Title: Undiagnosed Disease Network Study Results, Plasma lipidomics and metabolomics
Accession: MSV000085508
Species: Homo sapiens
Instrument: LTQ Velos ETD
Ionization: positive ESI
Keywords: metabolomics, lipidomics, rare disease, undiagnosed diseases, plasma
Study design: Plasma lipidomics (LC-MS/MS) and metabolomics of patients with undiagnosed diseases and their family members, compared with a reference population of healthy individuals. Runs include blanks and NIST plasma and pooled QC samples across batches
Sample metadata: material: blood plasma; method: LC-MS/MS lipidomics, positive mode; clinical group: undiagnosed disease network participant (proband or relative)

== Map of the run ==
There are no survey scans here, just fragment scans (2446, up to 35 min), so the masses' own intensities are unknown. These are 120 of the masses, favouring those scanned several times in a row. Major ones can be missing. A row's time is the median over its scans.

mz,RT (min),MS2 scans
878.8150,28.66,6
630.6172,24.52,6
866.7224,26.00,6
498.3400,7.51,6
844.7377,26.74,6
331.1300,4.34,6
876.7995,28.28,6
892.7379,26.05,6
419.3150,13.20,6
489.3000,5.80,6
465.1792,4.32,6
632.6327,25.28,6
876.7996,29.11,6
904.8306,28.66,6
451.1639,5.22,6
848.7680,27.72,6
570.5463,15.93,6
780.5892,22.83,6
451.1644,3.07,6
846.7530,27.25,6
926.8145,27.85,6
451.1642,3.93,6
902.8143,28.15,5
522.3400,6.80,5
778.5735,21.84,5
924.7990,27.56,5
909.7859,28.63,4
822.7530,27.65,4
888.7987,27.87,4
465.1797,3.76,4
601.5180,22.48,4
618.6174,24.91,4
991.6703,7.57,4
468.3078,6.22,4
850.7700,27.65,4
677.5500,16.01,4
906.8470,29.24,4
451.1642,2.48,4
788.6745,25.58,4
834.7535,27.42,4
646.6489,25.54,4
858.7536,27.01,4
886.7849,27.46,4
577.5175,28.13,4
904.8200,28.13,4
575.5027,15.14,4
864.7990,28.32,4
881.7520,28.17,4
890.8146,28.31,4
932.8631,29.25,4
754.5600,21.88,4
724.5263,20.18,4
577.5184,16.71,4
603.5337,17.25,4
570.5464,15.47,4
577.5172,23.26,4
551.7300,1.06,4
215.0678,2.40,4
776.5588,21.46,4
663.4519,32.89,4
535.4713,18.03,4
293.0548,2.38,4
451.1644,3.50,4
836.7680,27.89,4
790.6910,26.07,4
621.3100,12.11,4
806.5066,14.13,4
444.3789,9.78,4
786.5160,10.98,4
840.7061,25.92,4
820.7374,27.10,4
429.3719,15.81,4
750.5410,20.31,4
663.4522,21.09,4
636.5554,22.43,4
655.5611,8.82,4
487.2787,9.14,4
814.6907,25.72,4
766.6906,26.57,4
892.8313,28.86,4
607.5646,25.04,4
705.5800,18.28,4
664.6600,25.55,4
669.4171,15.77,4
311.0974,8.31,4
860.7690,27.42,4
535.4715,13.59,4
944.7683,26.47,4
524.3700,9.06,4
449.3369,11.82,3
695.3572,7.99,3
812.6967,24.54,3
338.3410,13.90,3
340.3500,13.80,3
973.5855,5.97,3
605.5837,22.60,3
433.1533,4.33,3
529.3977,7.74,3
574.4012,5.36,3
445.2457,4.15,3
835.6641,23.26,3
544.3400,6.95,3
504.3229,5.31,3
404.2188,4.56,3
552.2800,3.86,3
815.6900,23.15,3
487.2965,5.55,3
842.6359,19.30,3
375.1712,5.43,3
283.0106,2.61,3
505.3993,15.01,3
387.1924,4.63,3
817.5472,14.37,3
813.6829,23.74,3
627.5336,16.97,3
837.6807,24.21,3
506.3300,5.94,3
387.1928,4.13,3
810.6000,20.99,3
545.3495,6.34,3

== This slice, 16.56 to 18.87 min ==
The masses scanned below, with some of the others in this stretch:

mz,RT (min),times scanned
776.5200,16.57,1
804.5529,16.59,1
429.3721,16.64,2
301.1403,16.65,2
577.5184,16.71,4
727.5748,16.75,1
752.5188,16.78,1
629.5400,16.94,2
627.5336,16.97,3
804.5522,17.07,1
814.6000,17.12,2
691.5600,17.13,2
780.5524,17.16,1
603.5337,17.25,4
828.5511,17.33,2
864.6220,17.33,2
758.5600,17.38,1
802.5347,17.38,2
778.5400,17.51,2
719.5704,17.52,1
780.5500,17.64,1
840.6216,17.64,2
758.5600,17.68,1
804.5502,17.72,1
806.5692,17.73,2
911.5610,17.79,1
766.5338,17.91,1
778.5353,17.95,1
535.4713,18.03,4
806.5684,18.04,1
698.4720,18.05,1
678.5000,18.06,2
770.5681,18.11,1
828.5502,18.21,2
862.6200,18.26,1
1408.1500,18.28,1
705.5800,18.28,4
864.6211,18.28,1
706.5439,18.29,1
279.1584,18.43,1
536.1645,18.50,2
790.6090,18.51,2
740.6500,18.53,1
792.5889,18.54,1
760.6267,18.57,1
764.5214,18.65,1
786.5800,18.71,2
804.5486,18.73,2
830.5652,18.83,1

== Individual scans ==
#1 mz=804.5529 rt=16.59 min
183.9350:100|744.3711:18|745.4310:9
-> Composition C46H79NO8P+; not identified further. A better scan would help confirm this. Much of the strong signal is not assigned to this ion.

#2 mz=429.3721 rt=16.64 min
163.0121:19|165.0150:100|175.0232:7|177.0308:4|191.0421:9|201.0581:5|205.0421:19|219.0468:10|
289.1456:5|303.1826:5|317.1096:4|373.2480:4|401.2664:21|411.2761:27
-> Composition C29H49O2+; not identified further. A better scan would help confirm this. Much of the strong signal is not assigned to this ion.

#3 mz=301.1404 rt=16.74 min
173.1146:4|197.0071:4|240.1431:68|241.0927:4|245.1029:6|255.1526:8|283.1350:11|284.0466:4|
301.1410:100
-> Composition C16H22NaO4+; not identified further. This ion alone may not settle the call.

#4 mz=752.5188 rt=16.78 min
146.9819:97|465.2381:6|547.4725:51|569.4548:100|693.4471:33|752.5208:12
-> Likely formula C40H76NO8P ([M+Na]+, ion C40H76NNaO8P+). Estimated probability 0.99. Likely class: Glycerophospholipids.
Assigned peaks: 146.9819 C2H5NaO4P+ | 465.2381 C23H39NaO6P+ | 547.4725 C35H63O4+ | 693.4471 C37H67NaO8P+ (C3H9N lost) | 752.5208 C40H76NNaO8P+ precursor

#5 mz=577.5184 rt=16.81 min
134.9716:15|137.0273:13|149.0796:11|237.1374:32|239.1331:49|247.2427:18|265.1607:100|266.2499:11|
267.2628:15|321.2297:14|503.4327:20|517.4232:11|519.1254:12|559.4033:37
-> Composition C37H69O4+; not identified further. A better scan would help confirm this.

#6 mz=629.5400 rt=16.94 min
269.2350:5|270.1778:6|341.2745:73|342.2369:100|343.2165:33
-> Tentative composition C41H71O4+. What was isolated is the M+2 isotope of that ion.

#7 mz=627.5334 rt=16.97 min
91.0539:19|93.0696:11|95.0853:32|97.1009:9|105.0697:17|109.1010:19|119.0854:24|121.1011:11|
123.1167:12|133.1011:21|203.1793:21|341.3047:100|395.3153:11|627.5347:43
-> Composition C41H71O4+; not identified further. Estimated probability 0.96. Likely class: Glycerolipids.
Assigned peaks: 91.0539 C7H7+ | 93.0696 C7H9+ | 95.0853 C7H11+ | 97.1009 C7H13+ | 105.0697 C8H9+ | 109.1010 C8H13+ | 119.0854 C9H11+ | 121.1011 C9H13+ | 123.1167 C9H15+ | 133.1011 C10H13+ | 203.1793 C15H23+ | 341.3047 C21H41O3+ | 395.3153 C24H43O4+ | 627.5347 C41H71O4+ precursor

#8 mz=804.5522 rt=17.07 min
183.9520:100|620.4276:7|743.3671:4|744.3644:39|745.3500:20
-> Tentative composition C46H79NO8P+. A better scan would help confirm this. Much of the strong signal is not assigned to this ion.

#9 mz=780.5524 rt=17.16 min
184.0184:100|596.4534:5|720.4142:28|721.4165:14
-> Tentative composition C44H79NO8P+. A better scan would help confirm this. Much of the strong signal is not assigned to this ion.

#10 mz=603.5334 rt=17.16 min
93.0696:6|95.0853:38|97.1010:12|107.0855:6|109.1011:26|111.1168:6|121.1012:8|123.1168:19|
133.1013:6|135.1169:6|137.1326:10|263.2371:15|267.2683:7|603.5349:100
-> Likely formula C39H72O5 ([M+H-H2O]+, ion C39H71O4+). Estimated probability 0.92. Likely class: Glycerolipids.
Assigned peaks: 93.0696 C7H9+ | 95.0853 C7H11+ | 97.1010 C7H13+ | 107.0855 C8H11+ | 109.1011 C8H13+ | 111.1168 C8H15+ | 121.1012 C9H13+ | 123.1168 C9H15+ | 133.1013 C10H13+ | 135.1169 C10H15+ | 137.1326 C10H17+ | 263.2371 C18H31O+ | 267.2683 C18H35O+ | 603.5349 C39H71O4+ precursor

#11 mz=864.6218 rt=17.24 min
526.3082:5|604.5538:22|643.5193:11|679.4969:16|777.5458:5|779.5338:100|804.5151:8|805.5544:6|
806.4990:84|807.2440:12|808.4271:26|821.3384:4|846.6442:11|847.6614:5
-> Tentative composition C46H90NO11S+. A better scan would help confirm this.

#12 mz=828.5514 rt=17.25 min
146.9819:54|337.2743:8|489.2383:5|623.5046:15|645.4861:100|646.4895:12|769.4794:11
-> Likely formula C46H80NO8P ([M+Na]+, ion C46H80NNaO8P+). Estimated probability 0.99. Likely class: Glycerophospholipids.
Assigned peaks: 146.9819 C2H5NaO4P+ | 337.2743 C21H37O3+ | 489.2383 C25H39NaO6P+ | 623.5046 C41H67O4+ | 769.4794 C43H71NaO8P+ (C3H9N lost)

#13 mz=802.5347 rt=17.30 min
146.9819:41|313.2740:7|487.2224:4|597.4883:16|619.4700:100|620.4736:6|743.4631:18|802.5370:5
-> Likely formula C44H78NO8P ([M+Na]+, ion C44H78NNaO8P+). Estimated probability 0.99. Likely class: Glycerophospholipids.
Assigned peaks: 146.9819 C2H5NaO4P+ | 313.2740 C19H37O3+ | 487.2224 C25H37NaO6P+ | 597.4883 C39H65O4+ | 743.4631 C41H69NaO8P+ (C3H9N lost) | 802.5370 C44H78NNaO8P+ precursor

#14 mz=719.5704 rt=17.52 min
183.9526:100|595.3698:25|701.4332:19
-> Tentative composition C39H80N2O7P+. A better scan would help confirm this.

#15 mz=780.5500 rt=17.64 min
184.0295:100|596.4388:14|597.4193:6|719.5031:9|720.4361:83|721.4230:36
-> Tentative composition C44H79NO8P+. A better scan would help confirm this. Much of the strong signal is not assigned to this ion.

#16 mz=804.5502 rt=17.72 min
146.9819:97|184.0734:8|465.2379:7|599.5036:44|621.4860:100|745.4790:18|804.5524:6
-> Likely formula C44H80NO8P ([M+Na]+, ion C44H80NNaO8P+). Estimated probability 0.94. Likely class: Glycerophospholipids.
Assigned peaks: 146.9819 C2H5NaO4P+ | 465.2379 C23H39NaO6P+ | 599.5036 C39H67O4+ | 745.4790 C41H71NaO8P+ (C3H9N lost) | 804.5524 C44H80NNaO8P+ precursor

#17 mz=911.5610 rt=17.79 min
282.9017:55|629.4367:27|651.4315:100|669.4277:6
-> Tentative composition C47H85NaO13P+. A better scan would help confirm this.

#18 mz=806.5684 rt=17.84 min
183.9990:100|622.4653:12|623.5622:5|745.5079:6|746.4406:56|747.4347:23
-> Tentative composition C46H81NO8P+. A better scan would help confirm this.

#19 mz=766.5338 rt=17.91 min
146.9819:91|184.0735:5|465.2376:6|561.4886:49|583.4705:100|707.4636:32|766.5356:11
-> Likely formula C41H78NO8P ([M+Na]+, ion C41H78NNaO8P+). Estimated probability 0.99. Likely class: Glycerophospholipids.
Assigned peaks: 146.9819 C2H5NaO4P+ | 465.2376 C23H39NaO6P+ | 561.4886 C36H65O4+ | 707.4636 C38H69NaO8P+ (C3H9N lost) | 766.5356 C41H78NNaO8P+ precursor

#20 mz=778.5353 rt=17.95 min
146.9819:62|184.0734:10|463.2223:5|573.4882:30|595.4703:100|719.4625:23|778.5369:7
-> Tentative composition C42H78NNaO8P+. Estimated probability 0.51.
Assigned peaks: 146.9819 C2H5NaO4P+ | 463.2223 C23H37NaO6P+ | 573.4882 C37H65O4+ | 719.4625 C39H69NaO8P+ (C3H9N lost) | 778.5369 C42H78NNaO8P+ precursor

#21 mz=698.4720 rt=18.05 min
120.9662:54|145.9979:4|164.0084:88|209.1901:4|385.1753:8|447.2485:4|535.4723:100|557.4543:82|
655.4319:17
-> Likely formula C36H70NO8P ([M+Na]+, ion C36H70NNaO8P+). Estimated probability 0.99. Likely class: Glycerophospholipids.
Assigned peaks: 145.9979 C2H6NNaO3P+ | 164.0084 C2H8NNaO4P+ | 209.1901 C14H25O+ | 385.1753 C17H31NaO6P+ | 447.2485 C20H41NaO7P+ | 535.4723 C34H63O4+ | 557.4543 C34H62NaO4+ | 655.4319 C34H65NaO8P+ (C2H5N lost)

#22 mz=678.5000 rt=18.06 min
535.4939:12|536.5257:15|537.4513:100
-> Tentative composition C44H69ClNO2+. A better scan would help confirm this.

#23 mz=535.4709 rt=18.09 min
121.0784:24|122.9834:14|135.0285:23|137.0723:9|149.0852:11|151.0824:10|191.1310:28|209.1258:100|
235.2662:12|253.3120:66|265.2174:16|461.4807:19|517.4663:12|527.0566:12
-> Composition C34H63O4+; not identified further. A better scan would help confirm this. Much of the strong signal is not assigned to this ion.

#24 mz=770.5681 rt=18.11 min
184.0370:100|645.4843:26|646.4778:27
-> Tentative composition C43H81NO8P+.
Assigned peaks: 184.0370 C4H11NO5P+ | 645.4843 C36H70O7P+

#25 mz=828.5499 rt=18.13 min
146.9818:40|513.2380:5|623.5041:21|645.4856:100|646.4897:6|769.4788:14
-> Likely formula C46H80NO8P ([M+Na]+, ion C46H80NNaO8P+). Estimated probability 0.98.
Assigned peaks: 146.9818 C2H5NaO4P+ | 513.2380 C27H39NaO6P+ | 623.5041 C41H67O4+ | 769.4788 C43H71NaO8P+ (C3H9N lost)

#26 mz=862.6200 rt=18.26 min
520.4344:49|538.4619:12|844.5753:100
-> Tentative composition C46H88NO13+. A better scan would help confirm this. Much of the strong signal is not assigned to this ion.

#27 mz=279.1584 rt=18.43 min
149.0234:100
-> Likely formula C16H22O4 ([M+H]+, ion C16H23O4+). Estimated probability 0.95.
Assigned peaks: 149.0234 C8H5O3+
Structure candidates for C16H22O4 [M+H]+, most likely first: 29% Dibutyl phthalate, CCCCOC(=O)c1ccccc1C(=O)OCCCC | 7% Diisobutyl phthalate, CC(C)COC(=O)c1ccccc1C(=O)OCC(C)C | 6% Octyl hydrogen phthalate, CCCCCCCCOC(=O)c1ccccc1C(=O)O | 58% not listed

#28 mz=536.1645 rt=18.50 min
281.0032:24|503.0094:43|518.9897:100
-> Reads as siloxane background ion. A better scan would help confirm this. Estimated probability 0.93.

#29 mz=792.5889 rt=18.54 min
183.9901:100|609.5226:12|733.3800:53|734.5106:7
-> Tentative composition C46H83NO7P+. Much of the strong signal is not assigned to this ion.

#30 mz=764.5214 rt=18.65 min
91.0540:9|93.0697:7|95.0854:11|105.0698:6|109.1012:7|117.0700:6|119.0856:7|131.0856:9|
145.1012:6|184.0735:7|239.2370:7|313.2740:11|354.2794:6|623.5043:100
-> Composition C43H75NO8P+; not identified further. Estimated probability 1.00.
Assigned peaks: 91.0540 C7H7+ | 93.0697 C7H9+ | 95.0854 C7H11+ | 105.0698 C8H9+ | 109.1012 C8H13+ | 117.0700 C9H9+ | 119.0856 C9H11+ | 131.0856 C10H11+ | 145.1012 C11H13+ | 184.0735 C5H15NO4P+ | 239.2370 C16H31O+ | 313.2740 C19H37O3+ | 354.2794 C24H36NO+ | 623.5043 C41H67O4+

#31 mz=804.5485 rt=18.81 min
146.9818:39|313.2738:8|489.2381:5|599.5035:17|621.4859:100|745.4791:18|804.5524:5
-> Likely formula C44H80NO8P ([M+Na]+, ion C44H80NNaO8P+). Estimated probability 0.95.
Assigned peaks: 146.9818 C2H5NaO4P+ | 313.2738 C19H37O3+ | 489.2381 C25H39NaO6P+ | 599.5035 C39H67O4+ | 745.4791 C41H71NaO8P+ (C3H9N lost) | 804.5524 C44H80NNaO8P+ precursor

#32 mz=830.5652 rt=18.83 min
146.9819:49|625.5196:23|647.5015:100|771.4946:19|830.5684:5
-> Likely formula C46H82NO8P ([M+Na]+, ion C46H82NNaO8P+). Estimated probability 0.78. Likely class: Glycerophospholipids.
Assigned peaks: 146.9819 C2H5NaO4P+ | 625.5196 C41H69O4+ | 771.4946 C43H73NaO8P+ (C3H9N lost) | 830.5684 C46H82NNaO8P+ precursor

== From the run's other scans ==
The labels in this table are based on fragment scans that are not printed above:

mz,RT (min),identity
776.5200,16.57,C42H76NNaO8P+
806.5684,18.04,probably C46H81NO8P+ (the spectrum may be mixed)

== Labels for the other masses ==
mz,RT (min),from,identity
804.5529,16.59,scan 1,probably C46H79NO8P+ (the spectrum may be mixed)
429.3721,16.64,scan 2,probably C29H49O2+ (the spectrum may be mixed)
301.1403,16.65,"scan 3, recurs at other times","probably C16H22NaO4+ (perhaps background, or a peak's tail)"
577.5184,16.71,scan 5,probably C37H69O4+
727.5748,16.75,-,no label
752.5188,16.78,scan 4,probably C40H76NO8P [M+Na]+
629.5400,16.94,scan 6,perhaps an isotope peak of C41H71O4+
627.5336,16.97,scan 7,C41H71O4+
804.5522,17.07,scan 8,tentatively C46H79NO8P+ (the spectrum may be mixed)
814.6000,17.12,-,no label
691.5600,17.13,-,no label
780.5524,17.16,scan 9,tentatively C44H79NO8P+ (the spectrum may be mixed)
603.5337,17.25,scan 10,probably C39H72O5 [M+H-H2O]+
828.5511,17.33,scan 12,probably C46H80NO8P [M+Na]+
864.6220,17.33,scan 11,tentatively C46H90NO11S+
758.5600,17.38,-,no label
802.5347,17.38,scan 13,probably C44H78NO8P [M+Na]+
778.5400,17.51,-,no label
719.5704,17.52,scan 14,tentatively C39H80N2O7P+
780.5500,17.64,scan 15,tentatively C44H79NO8P+ (the spectrum may be mixed)
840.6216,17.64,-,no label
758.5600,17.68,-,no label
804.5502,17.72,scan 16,probably C44H80NO8P [M+Na]+
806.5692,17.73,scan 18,tentatively C46H81NO8P+
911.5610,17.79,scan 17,tentatively C47H85NaO13P+
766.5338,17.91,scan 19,probably C41H78NO8P [M+Na]+
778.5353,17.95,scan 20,tentatively C42H78NNaO8P+
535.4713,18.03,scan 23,probably C34H63O4+ (the spectrum may be mixed)
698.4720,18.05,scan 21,probably C36H70NO8P [M+Na]+
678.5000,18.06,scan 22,tentatively C44H69ClNO2+
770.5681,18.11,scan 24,tentatively C43H81NO8P+
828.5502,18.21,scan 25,probably C46H80NO8P [M+Na]+
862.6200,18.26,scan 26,tentatively C46H88NO13+ (the spectrum may be mixed)
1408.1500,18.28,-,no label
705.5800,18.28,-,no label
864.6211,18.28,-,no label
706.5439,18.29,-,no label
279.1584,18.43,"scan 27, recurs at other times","probably C16H22O4 [M+H]+ (perhaps background, or a peak's tail)"
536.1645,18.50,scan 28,probably a siloxane background ion
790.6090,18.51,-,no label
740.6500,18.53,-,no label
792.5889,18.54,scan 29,tentatively C46H83NO7P+ (the spectrum may be mixed)
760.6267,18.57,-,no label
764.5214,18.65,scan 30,C43H75NO8P+
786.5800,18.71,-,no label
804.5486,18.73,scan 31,probably C44H80NO8P [M+Na]+
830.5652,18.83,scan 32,probably C46H82NO8P [M+Na]+